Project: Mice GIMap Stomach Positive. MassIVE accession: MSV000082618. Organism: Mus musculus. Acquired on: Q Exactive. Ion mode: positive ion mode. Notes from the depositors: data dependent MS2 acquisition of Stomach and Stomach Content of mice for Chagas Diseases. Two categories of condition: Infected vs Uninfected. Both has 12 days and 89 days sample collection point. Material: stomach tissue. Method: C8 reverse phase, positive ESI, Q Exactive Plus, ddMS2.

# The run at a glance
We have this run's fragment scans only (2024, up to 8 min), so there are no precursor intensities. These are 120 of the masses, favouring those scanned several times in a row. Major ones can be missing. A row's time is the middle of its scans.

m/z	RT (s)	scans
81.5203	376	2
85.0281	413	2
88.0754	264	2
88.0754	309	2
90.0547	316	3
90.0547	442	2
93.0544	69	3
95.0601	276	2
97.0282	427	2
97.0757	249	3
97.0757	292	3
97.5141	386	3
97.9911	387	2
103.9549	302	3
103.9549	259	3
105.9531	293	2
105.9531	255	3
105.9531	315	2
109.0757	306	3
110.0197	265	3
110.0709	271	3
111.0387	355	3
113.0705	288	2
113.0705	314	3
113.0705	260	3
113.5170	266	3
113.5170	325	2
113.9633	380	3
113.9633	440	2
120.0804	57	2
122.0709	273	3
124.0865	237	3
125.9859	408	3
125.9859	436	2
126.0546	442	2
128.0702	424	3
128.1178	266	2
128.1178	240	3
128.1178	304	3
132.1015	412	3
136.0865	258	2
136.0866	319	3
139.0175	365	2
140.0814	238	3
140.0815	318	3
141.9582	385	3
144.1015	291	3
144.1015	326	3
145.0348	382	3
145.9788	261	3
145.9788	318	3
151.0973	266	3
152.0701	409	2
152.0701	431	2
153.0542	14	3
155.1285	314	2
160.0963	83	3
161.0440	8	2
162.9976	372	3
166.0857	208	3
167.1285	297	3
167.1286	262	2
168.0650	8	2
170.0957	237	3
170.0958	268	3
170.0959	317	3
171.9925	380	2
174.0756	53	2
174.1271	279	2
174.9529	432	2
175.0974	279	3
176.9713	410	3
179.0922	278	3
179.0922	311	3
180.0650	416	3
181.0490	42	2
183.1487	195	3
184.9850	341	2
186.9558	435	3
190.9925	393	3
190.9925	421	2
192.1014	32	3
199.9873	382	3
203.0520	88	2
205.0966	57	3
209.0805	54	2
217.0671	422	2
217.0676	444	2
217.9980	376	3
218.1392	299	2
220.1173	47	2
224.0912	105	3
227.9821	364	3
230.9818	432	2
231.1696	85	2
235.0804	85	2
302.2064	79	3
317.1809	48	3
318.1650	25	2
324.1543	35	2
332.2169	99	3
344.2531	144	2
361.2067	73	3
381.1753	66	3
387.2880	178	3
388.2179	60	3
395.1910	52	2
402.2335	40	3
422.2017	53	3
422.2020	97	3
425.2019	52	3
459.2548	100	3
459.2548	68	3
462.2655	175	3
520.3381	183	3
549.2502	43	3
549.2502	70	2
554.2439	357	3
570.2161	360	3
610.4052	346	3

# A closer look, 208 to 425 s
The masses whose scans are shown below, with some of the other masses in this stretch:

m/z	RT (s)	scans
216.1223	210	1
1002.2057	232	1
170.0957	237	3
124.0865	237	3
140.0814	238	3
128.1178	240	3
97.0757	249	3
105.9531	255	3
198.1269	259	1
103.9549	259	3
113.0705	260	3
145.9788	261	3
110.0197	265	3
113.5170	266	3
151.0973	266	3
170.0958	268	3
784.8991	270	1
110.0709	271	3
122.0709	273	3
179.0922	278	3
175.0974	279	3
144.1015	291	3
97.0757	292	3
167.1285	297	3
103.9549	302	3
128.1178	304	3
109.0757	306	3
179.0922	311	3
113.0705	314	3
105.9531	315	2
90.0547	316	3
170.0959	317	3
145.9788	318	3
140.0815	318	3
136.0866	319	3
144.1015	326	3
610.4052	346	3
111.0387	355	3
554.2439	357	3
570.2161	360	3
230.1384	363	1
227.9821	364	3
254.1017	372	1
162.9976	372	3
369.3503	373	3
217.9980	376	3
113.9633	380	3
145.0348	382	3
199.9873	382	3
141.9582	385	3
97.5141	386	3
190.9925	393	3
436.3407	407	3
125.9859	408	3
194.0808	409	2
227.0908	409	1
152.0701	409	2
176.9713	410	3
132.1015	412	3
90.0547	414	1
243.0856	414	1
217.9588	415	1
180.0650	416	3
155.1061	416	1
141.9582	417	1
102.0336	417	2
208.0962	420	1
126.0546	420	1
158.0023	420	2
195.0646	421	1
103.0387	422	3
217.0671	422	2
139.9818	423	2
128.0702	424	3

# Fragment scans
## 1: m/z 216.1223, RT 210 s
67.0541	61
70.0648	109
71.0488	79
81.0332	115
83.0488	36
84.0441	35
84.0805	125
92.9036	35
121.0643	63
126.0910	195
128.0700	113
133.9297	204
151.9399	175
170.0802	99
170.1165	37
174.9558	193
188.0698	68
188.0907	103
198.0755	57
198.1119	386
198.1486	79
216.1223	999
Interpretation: Tentative composition C10H18NO4+. (p = 0.69).
Peak assignments:
  m/z 216.1223 C10H18NO4+ precursor
  m/z 198.1119 C10H16NO3+ (loss of H2O)
  m/z 188.0907 C8H14NO4+ (loss of C2H4)
  m/z 170.1165 C9H16NO2+ (loss of CH2O2)
  m/z 170.0802 C8H12NO3+ (loss of C2H6O)
  m/z 128.0700 C6H10NO2+ (loss of C4H8O2)
  m/z 126.0910 C7H12NO+ (loss of C3H6O3)
  m/z 121.0643 C8H9O+
  m/z 84.0805 C5H10N+
  m/z 84.0441 C4H6NO+
  m/z 83.0488 C5H7O+
  m/z 81.0332 C5H5O+
  m/z 71.0488 C4H7O+
  m/z 70.0648 C4H8N+
  m/z 67.0541 C5H7+

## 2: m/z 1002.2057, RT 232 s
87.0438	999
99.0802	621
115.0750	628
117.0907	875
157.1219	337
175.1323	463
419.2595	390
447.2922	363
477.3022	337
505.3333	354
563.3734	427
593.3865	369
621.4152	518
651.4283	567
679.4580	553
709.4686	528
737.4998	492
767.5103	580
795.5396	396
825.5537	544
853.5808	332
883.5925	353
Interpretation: Fragments with one fitting formula: 157.1219 C9H17O2+, 117.0907 C6H13O2+, 115.0750 C6H11O2+, 99.0802 C6H11O+, 87.0438 C4H7O2+.

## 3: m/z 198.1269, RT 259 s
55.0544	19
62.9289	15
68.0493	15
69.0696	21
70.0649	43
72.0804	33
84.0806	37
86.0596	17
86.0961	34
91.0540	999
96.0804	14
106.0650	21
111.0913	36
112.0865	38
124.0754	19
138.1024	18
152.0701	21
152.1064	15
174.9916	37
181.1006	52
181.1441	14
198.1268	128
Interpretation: Ion formula C14H16N+; adduct and structure open. (p = 1.00). Likely class: Benzene and substituted derivatives.
Peak assignments:
  m/z 198.1268 C14H16N+ precursor
  m/z 181.1006 C14H13+ (loss of NH3)
  m/z 91.0540 C7H7+
  m/z 70.0649 C4H8N+

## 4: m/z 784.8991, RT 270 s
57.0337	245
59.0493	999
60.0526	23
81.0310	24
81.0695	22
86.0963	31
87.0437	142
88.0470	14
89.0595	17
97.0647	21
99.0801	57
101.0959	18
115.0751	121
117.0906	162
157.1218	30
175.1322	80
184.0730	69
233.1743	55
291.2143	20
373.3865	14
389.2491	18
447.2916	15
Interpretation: Fragments with one fitting formula: 117.0906 C6H13O2+, 115.0751 C6H11O2+, 99.0801 C6H11O+, 87.0437 C4H7O2+, 59.0493 C3H7O+, 57.0337 C3H5O+.

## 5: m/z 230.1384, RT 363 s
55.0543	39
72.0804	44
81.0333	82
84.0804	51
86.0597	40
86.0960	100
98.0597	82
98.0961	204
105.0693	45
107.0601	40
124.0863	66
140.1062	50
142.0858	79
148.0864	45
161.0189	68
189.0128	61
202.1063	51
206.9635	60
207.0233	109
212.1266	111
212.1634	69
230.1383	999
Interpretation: Tentative composition C11H20NO4+. (p = 0.73).
Peak assignments:
  m/z 230.1383 C11H20NO4+ precursor
  m/z 212.1266 C11H18NO3+ (loss of H2O)
  m/z 202.1063 C9H16NO4+ (loss of C2H4)
  m/z 142.0858 C7H12NO2+ (loss of C4H8O2)
  m/z 140.1062 C8H14NO+ (loss of C3H6O3)
  m/z 105.0693 C8H9+
  m/z 98.0961 C6H12N+
  m/z 98.0597 C5H8NO+
  m/z 86.0960 C5H12N+
  m/z 86.0597 C4H8NO+
  m/z 84.0804 C5H10N+
  m/z 81.0333 C5H5O+
  m/z 72.0804 C4H10N+
  m/z 55.0543 C4H7+

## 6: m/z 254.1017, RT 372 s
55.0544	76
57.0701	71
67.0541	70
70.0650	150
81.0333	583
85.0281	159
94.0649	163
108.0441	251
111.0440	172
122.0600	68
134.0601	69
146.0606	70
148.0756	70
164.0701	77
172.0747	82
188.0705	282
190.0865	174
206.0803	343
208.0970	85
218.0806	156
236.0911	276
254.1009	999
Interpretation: Ion formula C12H16NO5+; adduct and structure open. (p = 0.99).
Structure candidates, most likely first:
  O=C(CNc1ccc(O)cc1)C(O)C(O)C(O)CO as [M+H-H2O]+ (in silico): 7%
  O=Cc1ccc2n1CC1(CC(O)C(O)CO1)OC2 as [M+H]+: 5%
  something else: 88%
Peak assignments:
  m/z 254.1009 C12H16NO5+ precursor
  m/z 236.0911 C12H14NO4+ (loss of H2O)
  m/z 218.0806 C12H12NO3+ (loss of 2 H2O)
  m/z 208.0970 C11H14NO3+ (loss of CH2O2)
  m/z 206.0803 C11H12NO3+ (loss of CH4O2)
  m/z 190.0865 C11H12NO2+ (loss of CH2O2 + H2O)
  m/z 188.0705 C11H10NO2+
  m/z 172.0747 C11H10NO+
  m/z 164.0701 C9H10NO2+ (loss of C3H6O3)
  m/z 148.0756 C9H10NO+
  m/z 146.0606 C9H8NO+
  m/z 134.0601 C8H8NO+
  m/z 122.0600 C7H8NO+
  m/z 111.0440 C6H7O2+
  m/z 108.0441 C6H6NO+
  m/z 94.0649 C6H8N+
  m/z 85.0281 C4H5O2+
  m/z 81.0333 C5H5O+
  m/z 70.0650 C4H8N+
  m/z 67.0541 C5H7+
  m/z 57.0701 C4H9+
  m/z 55.0544 C4H7+

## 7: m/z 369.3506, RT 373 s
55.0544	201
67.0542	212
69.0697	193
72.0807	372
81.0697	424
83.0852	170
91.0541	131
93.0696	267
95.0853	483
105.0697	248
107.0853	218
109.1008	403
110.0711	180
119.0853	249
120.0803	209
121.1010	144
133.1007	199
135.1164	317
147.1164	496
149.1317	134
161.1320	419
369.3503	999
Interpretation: Fragments with one fitting formula: 161.1320 C12H17+, 149.1317 C11H17+, 147.1164 C11H15+, 135.1164 C10H15+, 133.1007 C10H13+, 121.1010 C9H13+, 120.0803 C8H10N+, 119.0853 C9H11+, 110.0711 C5H8N3+, 109.1008 C8H13+, 107.0853 C8H11+, 105.0697 C8H9+, 95.0853 C7H11+, 93.0696 C7H9+, 91.0541 C7H7+, 83.0852 C6H11+, 81.0697 C6H9+, 72.0807 C4H10N+, 69.0697 C5H9+, 67.0542 C5H7+, 55.0544 C4H7+. Commonly read as 120.0803 (phenylalanine immonium), 110.0711 (histidine immonium), 91.0541 (benzyl or tropylium), though other structures fit.

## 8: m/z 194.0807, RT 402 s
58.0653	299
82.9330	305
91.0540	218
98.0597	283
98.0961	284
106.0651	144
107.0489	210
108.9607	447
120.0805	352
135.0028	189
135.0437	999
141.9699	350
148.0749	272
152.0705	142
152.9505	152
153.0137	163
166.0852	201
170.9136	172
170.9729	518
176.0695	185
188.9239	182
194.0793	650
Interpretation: Ion formula C10H12NO3+; adduct and structure open. (p = 0.92).
Structure candidates for C10H11NO3 [M+H]+, most likely first:
  N-acetyl-alpha-phenylglycine, CC(=O)NC(C(=O)O)c1ccccc1: 9%
  N-[(E)-2-(2,5-dihydroxyphenyl)ethenyl]acetamide, CC(=O)NC=Cc1cc(O)ccc1O: 8%
  N-[(E)-2-(2,5-dihydroxyphenyl)ethenyl]-N-methylformamide, CN(C=O)C=Cc1cc(O)ccc1O: 8%
  something else: 75%
Peak assignments:
  m/z 194.0793 C10H12NO3+ precursor
  m/z 176.0695 C10H10NO2+ (loss of H2O)
  m/z 166.0852 C9H12NO2+ (loss of CO)
  m/z 152.0705 C8H10NO2+ (loss of C2H2O)
  m/z 148.0749 C9H10NO+ (loss of CH2O2)
  m/z 135.0437 C8H7O2+ (loss of C2H5NO)
  m/z 120.0805 C8H10N+ (loss of C2H2O3)
  m/z 107.0489 C7H7O+ (loss of C3H5NO2)
  m/z 106.0651 C7H8N+ (loss of C3H4O3)
  m/z 98.0597 C5H8NO+ (loss of C5H4O2)
  m/z 91.0540 C7H7+
  m/z 58.0653 C3H8N+

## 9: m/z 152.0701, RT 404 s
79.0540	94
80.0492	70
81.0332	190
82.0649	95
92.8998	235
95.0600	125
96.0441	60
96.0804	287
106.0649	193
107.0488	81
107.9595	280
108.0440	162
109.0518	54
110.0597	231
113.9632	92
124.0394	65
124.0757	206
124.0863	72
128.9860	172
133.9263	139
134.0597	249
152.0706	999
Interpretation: Ion formula C8H10NO2+; adduct and structure open. (p = 0.99).
Peak assignments:
  m/z 152.0706 C8H10NO2+ precursor
  m/z 134.0597 C8H8NO+ (loss of H2O)
  m/z 124.0757 C7H10NO+ (loss of CO)
  m/z 124.0394 C6H6NO2+ (loss of C2H4)
  m/z 110.0597 C6H8NO+ (loss of C2H2O)
  m/z 109.0518 C6H7NO+•
  m/z 108.0440 C6H6NO+ (loss of C2H4O)
  m/z 107.0488 C7H7O+ (loss of CH3NO)
  m/z 106.0649 C7H8N+ (loss of CH2O2)
  m/z 96.0804 C6H10N+ (loss of C2O2)
  m/z 96.0441 C5H6NO+ (loss of C3H4O)
  m/z 82.0649 C5H8N+ (loss of C3H2O2)
  m/z 81.0332 C5H5O+ (loss of C3H5NO)
  m/z 80.0492 C5H6N+ (loss of C3H4O2)
  m/z 79.0540 C6H7+ (loss of C2H3NO2)

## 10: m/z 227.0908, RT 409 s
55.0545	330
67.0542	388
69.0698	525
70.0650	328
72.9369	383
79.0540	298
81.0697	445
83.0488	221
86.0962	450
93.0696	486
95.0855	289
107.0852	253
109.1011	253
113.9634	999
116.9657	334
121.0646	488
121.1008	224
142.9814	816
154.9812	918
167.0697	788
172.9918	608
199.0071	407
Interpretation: Mass differences fit C2H4O2 to 167.0697. Fragments with one fitting formula: 121.1008 C9H13+, 121.0646 C8H9O+, 109.1011 C8H13+, 107.0852 C8H11+, 95.0855 C7H11+, 93.0696 C7H9+, 83.0488 C5H7O+, 81.0697 C6H9+, 79.0540 C6H7+, 70.0650 C4H8N+, 69.0698 C5H9+, 67.0542 C5H7+, 55.0545 C4H7+. Commonly read as 70.0650 (proline immonium), though other structures fit.

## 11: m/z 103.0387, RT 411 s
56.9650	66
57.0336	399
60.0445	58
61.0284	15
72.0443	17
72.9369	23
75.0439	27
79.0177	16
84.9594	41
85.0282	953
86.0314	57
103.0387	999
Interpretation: Tentative composition C4H7O3+. (p = 0.58).
Peak assignments:
  m/z 103.0387 C4H7O3+ precursor
  m/z 85.0282 C4H5O2+ (loss of H2O)
  m/z 57.0336 C3H5O+ (loss of CH2O2)

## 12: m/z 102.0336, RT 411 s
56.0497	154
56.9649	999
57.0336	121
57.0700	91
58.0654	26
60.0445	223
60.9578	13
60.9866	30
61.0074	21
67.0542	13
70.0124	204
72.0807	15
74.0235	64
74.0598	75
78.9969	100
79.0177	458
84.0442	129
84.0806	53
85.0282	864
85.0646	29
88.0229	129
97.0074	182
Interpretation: Not annotated.

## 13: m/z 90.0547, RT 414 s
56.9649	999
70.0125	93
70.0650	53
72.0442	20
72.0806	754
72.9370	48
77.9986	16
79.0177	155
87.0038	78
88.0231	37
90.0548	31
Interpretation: Ion formula C3H8NO2+; adduct and structure open. Much of the strong signal is not assigned to this ion.

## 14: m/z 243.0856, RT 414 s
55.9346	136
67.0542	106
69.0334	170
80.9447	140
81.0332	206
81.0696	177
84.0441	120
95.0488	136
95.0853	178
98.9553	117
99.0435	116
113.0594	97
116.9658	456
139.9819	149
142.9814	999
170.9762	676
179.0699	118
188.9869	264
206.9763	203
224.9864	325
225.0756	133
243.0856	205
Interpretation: Ion formula C11H15O6+; adduct and structure open. Another ion of the same compound would help confirm this. Much of the strong signal is not assigned to this ion.

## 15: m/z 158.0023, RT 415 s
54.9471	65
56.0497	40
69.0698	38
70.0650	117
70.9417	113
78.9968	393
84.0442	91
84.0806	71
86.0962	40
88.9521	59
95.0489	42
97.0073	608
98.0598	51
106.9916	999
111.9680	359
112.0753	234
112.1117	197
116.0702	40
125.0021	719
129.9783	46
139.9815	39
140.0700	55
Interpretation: Unassigned.

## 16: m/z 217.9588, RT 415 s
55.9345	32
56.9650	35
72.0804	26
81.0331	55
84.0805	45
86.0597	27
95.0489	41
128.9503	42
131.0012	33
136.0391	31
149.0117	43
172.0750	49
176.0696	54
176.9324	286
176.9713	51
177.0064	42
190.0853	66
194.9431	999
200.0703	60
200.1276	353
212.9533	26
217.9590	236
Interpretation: Likely salt cluster ion: C4H7NO3NaK2+. (p = 0.97)

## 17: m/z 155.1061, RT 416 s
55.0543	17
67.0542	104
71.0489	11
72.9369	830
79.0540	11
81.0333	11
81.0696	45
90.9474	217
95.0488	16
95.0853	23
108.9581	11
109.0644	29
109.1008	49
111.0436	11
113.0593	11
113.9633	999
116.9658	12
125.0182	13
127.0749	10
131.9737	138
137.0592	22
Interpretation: C9H15O2+; most likely C9H14O2 as [M+H]+. No structure assigned. Much of the strong signal is not assigned to this ion.

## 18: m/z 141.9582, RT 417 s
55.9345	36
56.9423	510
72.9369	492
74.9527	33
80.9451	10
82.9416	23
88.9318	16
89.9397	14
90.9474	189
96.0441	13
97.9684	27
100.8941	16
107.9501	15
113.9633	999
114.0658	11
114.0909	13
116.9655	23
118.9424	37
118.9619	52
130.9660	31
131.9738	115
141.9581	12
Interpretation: Reads as inorganic or metal-containing ion. (p = 0.80)

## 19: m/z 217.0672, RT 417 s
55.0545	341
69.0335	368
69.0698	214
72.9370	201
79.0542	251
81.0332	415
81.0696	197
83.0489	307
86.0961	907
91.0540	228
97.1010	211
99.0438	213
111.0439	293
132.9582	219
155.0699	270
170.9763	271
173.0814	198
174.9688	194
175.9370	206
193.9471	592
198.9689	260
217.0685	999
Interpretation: Fragments with one fitting formula: 91.0540 C7H7+, 81.0332 C5H5O+, 79.0542 C6H7+, 55.0545 C4H7+. Commonly read as 91.0540 (benzyl or tropylium), though other structures fit.

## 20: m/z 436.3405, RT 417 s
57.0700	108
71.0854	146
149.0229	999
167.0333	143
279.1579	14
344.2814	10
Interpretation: C26H46NO4+; most likely C26H42O4 as [M+NH4]+. No structure assigned. (p = 0.93). Likely class: Benzene and substituted derivatives.
Structure candidates for C26H42O4 [M+NH4]+, most likely first:
  Dinonyl phthalate, CCCCCCCCCOC(=O)c1ccccc1C(=O)OCCCCCCCCC: 11%
  Octyl decyl phthalate, CCCCCCCCCCOC(=O)c1ccccc1C(=O)OCCCCCCCC: 5%
  1-O-heptyl 2-O-undecyl benzene-1,2-dicarboxylate, CCCCCCCCCCCOC(=O)c1ccccc1C(=O)OCCCCCCC: 4%
  bis(2-ethylheptyl) benzene-1,2-dicarboxylate, CCCCCC(CC)COC(=O)c1ccccc1C(=O)OCC(CC)CCCCC: 3%
  something else: 77%
Peak assignments:
  m/z 167.0333 C8H7O4+
  m/z 149.0229 C8H5O3+
  m/z 71.0854 C5H11+
  m/z 57.0700 C4H9+

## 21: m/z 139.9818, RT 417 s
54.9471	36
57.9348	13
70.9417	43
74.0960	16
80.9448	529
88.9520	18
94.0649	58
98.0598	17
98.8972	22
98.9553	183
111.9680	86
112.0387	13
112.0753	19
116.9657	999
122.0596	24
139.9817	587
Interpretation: Reads as inorganic or metal-containing ion. (p = 0.80)

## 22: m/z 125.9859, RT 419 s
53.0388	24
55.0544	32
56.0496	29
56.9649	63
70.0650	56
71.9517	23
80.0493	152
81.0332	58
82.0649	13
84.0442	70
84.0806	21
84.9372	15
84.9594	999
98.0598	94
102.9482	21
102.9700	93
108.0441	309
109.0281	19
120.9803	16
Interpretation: Likely calcium adduct ion: CaC3H4NO2+. (p = 0.65)

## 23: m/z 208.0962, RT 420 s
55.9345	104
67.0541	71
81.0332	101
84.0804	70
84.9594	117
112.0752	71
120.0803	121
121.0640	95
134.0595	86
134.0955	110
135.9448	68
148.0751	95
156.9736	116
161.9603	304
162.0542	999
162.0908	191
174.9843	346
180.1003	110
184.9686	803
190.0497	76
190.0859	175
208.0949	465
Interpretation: Tentative composition C11H14NO3+.

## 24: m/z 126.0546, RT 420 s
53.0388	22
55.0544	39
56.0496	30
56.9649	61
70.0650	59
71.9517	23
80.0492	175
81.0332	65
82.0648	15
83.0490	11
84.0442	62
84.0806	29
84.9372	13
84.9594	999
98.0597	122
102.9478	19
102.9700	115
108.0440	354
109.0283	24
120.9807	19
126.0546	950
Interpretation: C6H8NO2+; most likely C6H7NO2 as [M+H]+. No structure assigned.

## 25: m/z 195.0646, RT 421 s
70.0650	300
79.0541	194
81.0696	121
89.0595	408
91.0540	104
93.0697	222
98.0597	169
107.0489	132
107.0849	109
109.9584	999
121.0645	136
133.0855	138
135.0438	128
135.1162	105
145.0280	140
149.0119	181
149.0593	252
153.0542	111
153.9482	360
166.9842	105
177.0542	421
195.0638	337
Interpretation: Mass differences fit H2O to 177.0542, CH2O2 to 149.0593, C2H4O2 to 135.0438, C2H2O3 to 121.0645. Fragments with one fitting formula: 153.0542 C8H9O3+, 133.0855 C6H13O3+, 121.0645 C8H9O+, 107.0849 C8H11+, 107.0489 C7H7O+, 93.0697 C7H9+, 91.0540 C7H7+, 89.0595 C4H9O2+, 81.0696 C6H9+, 79.0541 C6H7+. Commonly read as 89.0595 (polyethylene glycol unit), though other structures fit.

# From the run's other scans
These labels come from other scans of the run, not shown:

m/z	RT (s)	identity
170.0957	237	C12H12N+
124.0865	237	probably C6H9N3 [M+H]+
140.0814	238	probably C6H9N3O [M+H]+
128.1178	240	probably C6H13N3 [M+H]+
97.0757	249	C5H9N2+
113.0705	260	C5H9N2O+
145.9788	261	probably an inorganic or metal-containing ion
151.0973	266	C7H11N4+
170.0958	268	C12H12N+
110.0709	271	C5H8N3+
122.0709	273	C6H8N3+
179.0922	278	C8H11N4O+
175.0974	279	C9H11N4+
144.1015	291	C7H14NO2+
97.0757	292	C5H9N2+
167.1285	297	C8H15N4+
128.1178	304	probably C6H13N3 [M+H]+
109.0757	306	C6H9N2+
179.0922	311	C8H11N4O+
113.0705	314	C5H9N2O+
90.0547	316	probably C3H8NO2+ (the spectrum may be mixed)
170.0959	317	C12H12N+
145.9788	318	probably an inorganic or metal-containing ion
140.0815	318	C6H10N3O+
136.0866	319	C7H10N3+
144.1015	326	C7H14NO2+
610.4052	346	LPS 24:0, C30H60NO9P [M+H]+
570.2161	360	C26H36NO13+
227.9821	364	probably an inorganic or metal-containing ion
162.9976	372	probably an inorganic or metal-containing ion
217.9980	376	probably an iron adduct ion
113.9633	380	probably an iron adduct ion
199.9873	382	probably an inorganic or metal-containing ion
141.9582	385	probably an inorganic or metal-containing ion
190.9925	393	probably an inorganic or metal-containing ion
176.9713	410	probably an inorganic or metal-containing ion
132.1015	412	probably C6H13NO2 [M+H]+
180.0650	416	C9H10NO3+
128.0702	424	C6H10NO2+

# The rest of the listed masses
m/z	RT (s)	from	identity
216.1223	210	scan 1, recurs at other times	tentatively C10H18NO4+ (perhaps background, or a peak's tail)
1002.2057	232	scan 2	unknown
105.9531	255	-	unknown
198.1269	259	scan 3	C14H16N+
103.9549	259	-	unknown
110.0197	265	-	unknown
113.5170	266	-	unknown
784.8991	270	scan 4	unknown
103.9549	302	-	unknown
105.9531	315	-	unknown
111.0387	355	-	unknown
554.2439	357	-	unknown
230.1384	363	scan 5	tentatively C11H20NO4+
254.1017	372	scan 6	C12H16NO5+
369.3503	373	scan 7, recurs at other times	unknown (perhaps background, or a peak's tail)
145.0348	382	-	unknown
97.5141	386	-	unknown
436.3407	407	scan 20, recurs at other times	probably C26H42O4 [M+NH4]+ (perhaps background, or a peak's tail)
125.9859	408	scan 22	probably a calcium adduct ion
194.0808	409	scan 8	C10H12NO3+
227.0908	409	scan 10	unknown
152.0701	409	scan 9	C8H10NO2+
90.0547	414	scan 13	probably C3H8NO2+ (the spectrum may be mixed)
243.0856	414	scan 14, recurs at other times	probably C11H15O6+ (the spectrum may be mixed) (perhaps background, or a peak's tail)
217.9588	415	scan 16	probably a salt cluster ion
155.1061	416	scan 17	probably C9H14O2 [M+H]+ (the spectrum may be mixed)
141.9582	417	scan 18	probably an inorganic or metal-containing ion
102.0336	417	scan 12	unknown
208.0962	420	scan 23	tentatively C11H14NO3+
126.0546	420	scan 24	probably C6H7NO2 [M+H]+
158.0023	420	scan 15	unknown
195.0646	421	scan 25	unknown
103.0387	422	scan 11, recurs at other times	tentatively C4H7O3+ (perhaps background, or a peak's tail)
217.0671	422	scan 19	unknown
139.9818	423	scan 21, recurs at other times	probably an inorganic or metal-containing ion (perhaps background, or a peak's tail)